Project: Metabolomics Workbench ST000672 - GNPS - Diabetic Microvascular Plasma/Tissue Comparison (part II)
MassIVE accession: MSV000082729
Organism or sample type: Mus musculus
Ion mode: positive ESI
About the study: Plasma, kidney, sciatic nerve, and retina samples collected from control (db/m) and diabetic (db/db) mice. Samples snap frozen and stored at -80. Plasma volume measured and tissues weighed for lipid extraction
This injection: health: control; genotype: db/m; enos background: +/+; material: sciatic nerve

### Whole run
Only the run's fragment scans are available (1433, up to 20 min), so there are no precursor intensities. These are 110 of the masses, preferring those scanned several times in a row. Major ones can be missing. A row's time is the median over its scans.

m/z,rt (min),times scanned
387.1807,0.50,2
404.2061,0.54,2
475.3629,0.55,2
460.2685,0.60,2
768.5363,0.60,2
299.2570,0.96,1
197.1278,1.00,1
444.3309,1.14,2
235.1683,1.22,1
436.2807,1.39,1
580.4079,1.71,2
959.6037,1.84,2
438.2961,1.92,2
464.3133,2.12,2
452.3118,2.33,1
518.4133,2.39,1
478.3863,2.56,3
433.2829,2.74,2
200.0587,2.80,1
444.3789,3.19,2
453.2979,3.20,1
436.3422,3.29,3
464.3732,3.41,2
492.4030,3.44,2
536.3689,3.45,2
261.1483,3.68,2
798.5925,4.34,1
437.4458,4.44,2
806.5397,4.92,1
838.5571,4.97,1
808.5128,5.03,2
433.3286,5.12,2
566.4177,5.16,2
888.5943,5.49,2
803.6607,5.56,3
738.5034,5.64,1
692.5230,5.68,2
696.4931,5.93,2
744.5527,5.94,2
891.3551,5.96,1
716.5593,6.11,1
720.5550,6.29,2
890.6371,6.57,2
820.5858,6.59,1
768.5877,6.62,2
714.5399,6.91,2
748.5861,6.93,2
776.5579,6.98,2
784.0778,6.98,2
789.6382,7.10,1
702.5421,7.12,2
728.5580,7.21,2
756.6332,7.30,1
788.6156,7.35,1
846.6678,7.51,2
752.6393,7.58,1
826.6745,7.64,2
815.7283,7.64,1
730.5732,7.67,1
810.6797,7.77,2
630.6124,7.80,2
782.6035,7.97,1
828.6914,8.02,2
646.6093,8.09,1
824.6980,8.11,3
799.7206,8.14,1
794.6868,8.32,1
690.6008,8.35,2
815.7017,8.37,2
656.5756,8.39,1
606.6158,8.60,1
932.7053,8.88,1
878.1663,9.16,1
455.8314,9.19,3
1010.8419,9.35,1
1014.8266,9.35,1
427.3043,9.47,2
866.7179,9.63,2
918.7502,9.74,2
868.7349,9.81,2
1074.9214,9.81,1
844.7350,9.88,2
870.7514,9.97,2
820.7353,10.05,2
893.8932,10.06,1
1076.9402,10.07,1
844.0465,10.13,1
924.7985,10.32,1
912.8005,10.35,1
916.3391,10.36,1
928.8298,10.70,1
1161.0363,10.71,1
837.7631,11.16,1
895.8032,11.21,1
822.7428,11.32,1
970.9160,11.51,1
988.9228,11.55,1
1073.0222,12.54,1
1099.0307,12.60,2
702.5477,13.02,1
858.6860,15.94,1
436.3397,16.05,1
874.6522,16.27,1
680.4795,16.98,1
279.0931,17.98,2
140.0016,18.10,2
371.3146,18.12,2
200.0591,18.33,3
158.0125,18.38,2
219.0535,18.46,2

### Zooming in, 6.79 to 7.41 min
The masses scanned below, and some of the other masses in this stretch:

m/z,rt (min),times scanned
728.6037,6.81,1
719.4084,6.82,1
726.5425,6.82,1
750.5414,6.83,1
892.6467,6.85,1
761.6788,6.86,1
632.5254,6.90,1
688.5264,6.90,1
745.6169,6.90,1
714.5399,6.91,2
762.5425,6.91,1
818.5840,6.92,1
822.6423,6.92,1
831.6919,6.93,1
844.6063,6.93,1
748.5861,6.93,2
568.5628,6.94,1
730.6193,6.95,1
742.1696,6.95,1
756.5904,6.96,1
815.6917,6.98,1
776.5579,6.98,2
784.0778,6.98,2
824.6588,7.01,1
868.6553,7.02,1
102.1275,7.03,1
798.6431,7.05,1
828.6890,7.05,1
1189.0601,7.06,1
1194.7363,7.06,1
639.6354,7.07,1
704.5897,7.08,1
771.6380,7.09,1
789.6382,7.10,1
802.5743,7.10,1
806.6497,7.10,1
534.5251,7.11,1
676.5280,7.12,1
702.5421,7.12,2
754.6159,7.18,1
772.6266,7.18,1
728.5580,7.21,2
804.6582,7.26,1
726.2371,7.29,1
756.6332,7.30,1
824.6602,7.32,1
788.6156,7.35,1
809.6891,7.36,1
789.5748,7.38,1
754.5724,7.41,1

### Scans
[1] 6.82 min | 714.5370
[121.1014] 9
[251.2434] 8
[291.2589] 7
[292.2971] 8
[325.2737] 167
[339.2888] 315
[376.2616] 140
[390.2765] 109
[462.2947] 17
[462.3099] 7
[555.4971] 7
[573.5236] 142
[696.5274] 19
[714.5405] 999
Tentative composition C40H77NO7P+.
Peak assignments:
  325.2737 C20H37O3+
  339.2888 C21H39O3+
  462.2947 C23H45NO6P+
  573.5236 C38H69O3+ (loss of C2H8NO4P)
  714.5405 precursor

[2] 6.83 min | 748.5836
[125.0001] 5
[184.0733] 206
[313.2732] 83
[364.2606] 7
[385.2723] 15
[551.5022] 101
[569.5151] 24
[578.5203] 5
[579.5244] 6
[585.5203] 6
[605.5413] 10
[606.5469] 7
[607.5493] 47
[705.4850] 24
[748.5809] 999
PC 33:0, C41H82NO8P, [M+H]+; phosphatidylcholine by its class-specific fragments.
Peak assignments:
  184.0733 C5H15NO4P+
  313.2732 C19H37O3+
  551.5022 C35H67O4+ (loss of C6H16NO4P)
  569.5151 C35H69O5+ (loss of C6H14NO3P)
  748.5809 precursor

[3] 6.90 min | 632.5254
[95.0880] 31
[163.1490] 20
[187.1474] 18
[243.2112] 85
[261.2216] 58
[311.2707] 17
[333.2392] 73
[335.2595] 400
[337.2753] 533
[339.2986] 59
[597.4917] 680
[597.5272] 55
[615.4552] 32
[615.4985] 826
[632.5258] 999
[M+NH4]+ of DG 18:2_18:3, C39H66O5 (rule-based lipid annotation). Chain lengths come from the fragments; sn-positions and double-bond positions are open.
Peak assignments:
  243.2112 C18H27+
  261.2216 C18H29O+
  335.2595 C21H35O3+
  337.2753 C21H37O3+
  615.4985 C39H67O5+ (loss of NH3)
  632.5258 precursor

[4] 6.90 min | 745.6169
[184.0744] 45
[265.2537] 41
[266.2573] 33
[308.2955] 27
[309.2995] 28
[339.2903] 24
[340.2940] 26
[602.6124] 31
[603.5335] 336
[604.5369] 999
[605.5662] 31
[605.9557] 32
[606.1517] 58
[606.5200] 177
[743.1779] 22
Tentative composition C42H86N2O6P+.

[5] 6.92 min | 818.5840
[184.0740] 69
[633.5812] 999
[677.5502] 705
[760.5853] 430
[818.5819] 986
phosphatidylserine; PS 38:1; C44H84NO10P; [M+H]+. Sum composition; the individual chains are not resolved.
Peak assignments:
  633.5812 C41H77O4+ (loss of C3H8NO6P)
  760.5853 C42H83NO8P+ (loss of C2H2O2)
  818.5819 precursor

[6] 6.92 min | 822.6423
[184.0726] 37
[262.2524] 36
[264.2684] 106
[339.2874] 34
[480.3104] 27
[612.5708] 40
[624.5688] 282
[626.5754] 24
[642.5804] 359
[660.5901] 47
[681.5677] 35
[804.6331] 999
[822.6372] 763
Losses from the precursor: H2O to 804.6331, C6H12O6 to 642.5804. No formula scored well. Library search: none.

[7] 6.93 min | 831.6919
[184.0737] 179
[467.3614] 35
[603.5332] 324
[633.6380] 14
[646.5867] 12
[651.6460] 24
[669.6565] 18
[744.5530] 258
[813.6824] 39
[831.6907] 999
Tentative composition C47H96N2O7P+.

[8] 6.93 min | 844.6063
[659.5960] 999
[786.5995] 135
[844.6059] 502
phosphatidylserine; PS 40:2; C46H86NO10P; [M+H]+. Sum composition; the individual chains are not resolved.
Peak assignments:
  659.5960 C43H79O4+ (loss of C3H8NO6P)
  786.5995 C44H85NO8P+ (loss of C2H2O2)
  844.6059 precursor

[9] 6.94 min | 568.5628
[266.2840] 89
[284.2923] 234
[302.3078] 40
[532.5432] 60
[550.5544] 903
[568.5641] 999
C36H73NO3, seen as [M+H]+: Cer 36:0;O2. (ceramide).
Peak assignments:
  266.2840 C18H36N+
  532.5432 C36H70NO+ (loss of 2 H2O)
  550.5544 C36H72NO2+ (loss of H2O)
  568.5641 precursor

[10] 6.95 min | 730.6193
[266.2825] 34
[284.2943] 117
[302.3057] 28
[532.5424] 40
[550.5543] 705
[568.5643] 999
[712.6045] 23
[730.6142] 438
Probably HexCer 36:0;O2, C42H83NO8, as [M+H]+.
Peak assignments:
  284.2943 C18H38NO+
  532.5424 C36H70NO+ (loss of C6H14O7)
  550.5543 C36H72NO2+ (loss of C6H12O6)
  568.5643 C36H74NO3+ (loss of C6H10O5)
  730.6142 precursor

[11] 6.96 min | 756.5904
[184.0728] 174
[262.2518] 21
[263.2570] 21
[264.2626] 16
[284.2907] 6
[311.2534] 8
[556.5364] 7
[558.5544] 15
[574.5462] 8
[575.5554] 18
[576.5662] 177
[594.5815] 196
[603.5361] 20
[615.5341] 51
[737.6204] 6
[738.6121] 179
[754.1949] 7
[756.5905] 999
Tentative composition C43H83NO7P+.
Peak assignments:
  184.0728 C5H15NO4P+
  262.2518 C18H32N+
  594.5815 C38H76NO3+ (loss of C5H7O4P)
  603.5361 C39H71O4+ (loss of C4H12NO3P)
  615.5341 C40H71O4+
  756.5905 precursor

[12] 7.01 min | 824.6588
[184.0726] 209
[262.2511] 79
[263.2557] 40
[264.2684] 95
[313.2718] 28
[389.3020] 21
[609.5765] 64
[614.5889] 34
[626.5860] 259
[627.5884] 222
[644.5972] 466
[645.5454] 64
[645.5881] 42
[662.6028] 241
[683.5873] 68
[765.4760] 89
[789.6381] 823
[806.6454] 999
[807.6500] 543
Ion C48H90NO9+, likely [M+H]+ of C48H89NO9; structure open. Likely class: Sphingolipids.
Peak assignments:
  262.2511 C18H32N+
  264.2684 C18H34N+
  626.5860 C42H76NO2+ (loss of C6H14O7)
  644.5972 C42H78NO3+ (loss of C6H12O6)
  645.5454 C41H73O5+ (loss of C7H17NO4)
  662.6028 C46H78O2+•
  806.6454 C48H88NO8+ (loss of H2O)

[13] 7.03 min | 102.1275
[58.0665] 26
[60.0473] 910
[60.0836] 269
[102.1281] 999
Tentative composition C6H16N+.

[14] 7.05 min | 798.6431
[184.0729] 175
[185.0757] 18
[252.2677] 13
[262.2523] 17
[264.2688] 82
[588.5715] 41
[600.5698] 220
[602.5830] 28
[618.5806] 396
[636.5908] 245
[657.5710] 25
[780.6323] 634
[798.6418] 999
Ion C46H88NO9+, likely [M+H]+ of C46H87NO9; structure open. Likely class: Sphingolipids.
Peak assignments:
  264.2688 C18H34N+
  588.5715 C39H74NO2+
  600.5698 C40H74NO2+ (loss of C6H14O7)
  602.5830 C40H76NO2+ (loss of C6H12O7)
  618.5806 C40H76NO3+ (loss of C6H12O6)
  636.5908 C40H78NO4+ (loss of C6H10O5)
  780.6323 C46H86NO8+ (loss of H2O)
  798.6418 precursor

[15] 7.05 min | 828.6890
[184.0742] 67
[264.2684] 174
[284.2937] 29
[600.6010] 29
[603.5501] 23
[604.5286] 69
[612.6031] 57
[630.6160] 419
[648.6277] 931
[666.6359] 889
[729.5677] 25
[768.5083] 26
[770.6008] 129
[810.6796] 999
Tentatively the lipid HexCer 42:1;O3 (C48H93NO9, [M+H]+).
Peak assignments:
  264.2684 C18H34N+
  630.6160 C42H80NO2+ (loss of C6H14O7)
  648.6277 C42H82NO3+ (loss of C6H12O6)
  666.6359 C42H84NO4+ (loss of C6H10O5)
  810.6796 C48H92NO8+ (loss of H2O)

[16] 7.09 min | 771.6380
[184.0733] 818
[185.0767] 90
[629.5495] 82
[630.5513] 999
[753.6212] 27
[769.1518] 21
Lipid: SM 39:2;O2 (C44H87N2O6P, [M+H]+).
Peak assignments:
  184.0733 C5H15NO4P+

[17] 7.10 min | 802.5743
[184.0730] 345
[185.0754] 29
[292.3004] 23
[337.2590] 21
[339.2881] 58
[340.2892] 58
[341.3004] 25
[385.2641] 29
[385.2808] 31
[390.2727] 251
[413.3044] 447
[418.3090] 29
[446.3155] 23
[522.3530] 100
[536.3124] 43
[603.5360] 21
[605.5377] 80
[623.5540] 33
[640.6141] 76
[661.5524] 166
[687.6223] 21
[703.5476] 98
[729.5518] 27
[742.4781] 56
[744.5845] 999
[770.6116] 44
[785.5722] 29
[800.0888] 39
Composition C47H81NO7P+; not identified further. Likely class: Glycerophospholipids.
Peak assignments:
  184.0730 C5H15NO4P+
  339.2881 C21H39O3+
  522.3530 C26H53NO7P+
  536.3124 C29H47NO6P+
  744.5845 C46H81O5P+•

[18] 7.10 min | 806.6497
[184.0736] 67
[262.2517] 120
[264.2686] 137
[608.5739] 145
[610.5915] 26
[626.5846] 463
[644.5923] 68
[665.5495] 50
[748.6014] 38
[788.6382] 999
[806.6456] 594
Ion C48H88NO8+, likely [M+H]+ of C48H87NO8; structure open. Likely class: Sphingolipids.
Peak assignments:
  262.2517 C18H32N+
  264.2686 C18H34N+
  626.5846 C42H76NO2+ (loss of C6H12O6)
  788.6382 C48H86NO7+ (loss of H2O)
  806.6456 precursor

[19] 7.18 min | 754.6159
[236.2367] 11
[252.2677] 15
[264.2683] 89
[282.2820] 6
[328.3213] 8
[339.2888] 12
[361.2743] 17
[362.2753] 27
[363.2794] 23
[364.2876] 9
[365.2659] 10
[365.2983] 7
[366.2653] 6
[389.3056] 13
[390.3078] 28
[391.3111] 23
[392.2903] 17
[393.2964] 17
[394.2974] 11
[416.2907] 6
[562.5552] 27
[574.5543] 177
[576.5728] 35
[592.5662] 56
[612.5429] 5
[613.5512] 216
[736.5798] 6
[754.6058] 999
hexosylceramide; HexCer 18:1;O2/20:1; C44H83NO8; [M+H]+. Double-bond positions are not determined.
Peak assignments:
  236.2367 C16H30N+
  252.2677 C17H34N+
  264.2683 C18H34N+
  339.2888 C21H39O3+
  361.2743 C23H37O3+
  389.3056 C25H41O3+
  394.2974 C23H40NO4+
  562.5552 C37H72NO2+ (loss of C7H12O6)
  574.5543 C38H72NO2+ (loss of C6H12O6)
  576.5728 C38H74NO2+ (loss of C6H10O6)
  592.5662 C38H74NO3+ (loss of C6H10O5)
  613.5512 C41H73O3+

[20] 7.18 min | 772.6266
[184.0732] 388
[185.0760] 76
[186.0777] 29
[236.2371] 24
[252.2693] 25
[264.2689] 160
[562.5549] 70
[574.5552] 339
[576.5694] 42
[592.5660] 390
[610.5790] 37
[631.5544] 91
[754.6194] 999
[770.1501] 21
Losses from the precursor: H2O to 754.6194, C6H12O6 to 592.5660. No formula scored well. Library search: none.

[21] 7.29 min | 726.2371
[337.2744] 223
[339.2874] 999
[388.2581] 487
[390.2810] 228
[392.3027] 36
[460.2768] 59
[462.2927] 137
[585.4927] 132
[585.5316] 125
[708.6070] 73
Tentative formulas, best first: C36H40NO15+, score 0.17. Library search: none.

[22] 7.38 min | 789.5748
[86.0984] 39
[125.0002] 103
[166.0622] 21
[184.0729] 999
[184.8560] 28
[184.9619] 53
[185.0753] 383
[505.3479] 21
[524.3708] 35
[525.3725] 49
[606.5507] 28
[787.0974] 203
Tentative composition C42H82N2O9P+.
Peak assignments:
  125.0002 C2H6O4P+
  184.0729 C5H15NO4P+

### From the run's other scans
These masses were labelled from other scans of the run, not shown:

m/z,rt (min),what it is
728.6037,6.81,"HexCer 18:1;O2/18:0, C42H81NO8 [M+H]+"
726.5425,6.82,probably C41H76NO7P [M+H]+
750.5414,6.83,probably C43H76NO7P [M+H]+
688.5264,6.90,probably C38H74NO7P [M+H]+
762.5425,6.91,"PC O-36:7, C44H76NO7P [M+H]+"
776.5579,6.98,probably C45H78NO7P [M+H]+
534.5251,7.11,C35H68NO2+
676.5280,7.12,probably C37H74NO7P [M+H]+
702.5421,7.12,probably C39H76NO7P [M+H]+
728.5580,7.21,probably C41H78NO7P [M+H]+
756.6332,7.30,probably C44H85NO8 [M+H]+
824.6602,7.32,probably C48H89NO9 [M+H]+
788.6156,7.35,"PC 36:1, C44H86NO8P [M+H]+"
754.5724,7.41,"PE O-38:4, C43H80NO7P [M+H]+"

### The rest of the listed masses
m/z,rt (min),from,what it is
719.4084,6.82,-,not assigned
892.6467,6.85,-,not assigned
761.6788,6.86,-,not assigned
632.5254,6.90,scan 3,"DG 18:2_18:3, C39H66O5 [M+NH4]+"
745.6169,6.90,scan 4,tentatively C42H86N2O6P+
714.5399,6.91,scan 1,tentatively C40H77NO7P+
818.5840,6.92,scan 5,"PS 38:1, C44H84NO10P [M+H]+"
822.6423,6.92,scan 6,not assigned
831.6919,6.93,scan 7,tentatively C47H96N2O7P+
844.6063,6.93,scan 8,"PS 40:2, C46H86NO10P [M+H]+"
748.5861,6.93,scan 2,"PC 33:0, C41H82NO8P [M+H]+"
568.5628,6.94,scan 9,"putatively Cer 36:0;O2, C36H73NO3 [M+H]+"
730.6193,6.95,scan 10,"likely HexCer 36:0;O2, C42H83NO8 [M+H]+"
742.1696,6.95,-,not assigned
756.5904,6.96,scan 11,tentatively C43H83NO7P+
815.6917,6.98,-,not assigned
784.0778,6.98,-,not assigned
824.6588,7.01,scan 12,probably C48H89NO9 [M+H]+
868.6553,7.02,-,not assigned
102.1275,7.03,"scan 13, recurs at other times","tentatively C6H16N+ (perhaps background, or a peak's tail)"
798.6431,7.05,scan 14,probably C46H87NO9 [M+H]+
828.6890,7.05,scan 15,"tentatively HexCer 42:1;O3, C48H93NO9 [M+H]+"
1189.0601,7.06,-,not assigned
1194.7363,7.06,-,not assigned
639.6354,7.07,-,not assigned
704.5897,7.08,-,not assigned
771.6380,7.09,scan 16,"SM 39:2;O2, C44H87N2O6P [M+H]+"
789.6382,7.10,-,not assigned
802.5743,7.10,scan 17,C47H81NO7P+
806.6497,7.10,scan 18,probably C48H87NO8 [M+H]+
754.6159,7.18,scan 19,"HexCer 18:1;O2/20:1, C44H83NO8 [M+H]+"
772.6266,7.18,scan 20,not assigned
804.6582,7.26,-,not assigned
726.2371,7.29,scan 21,not assigned
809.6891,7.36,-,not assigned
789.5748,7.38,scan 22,tentatively C42H82N2O9P+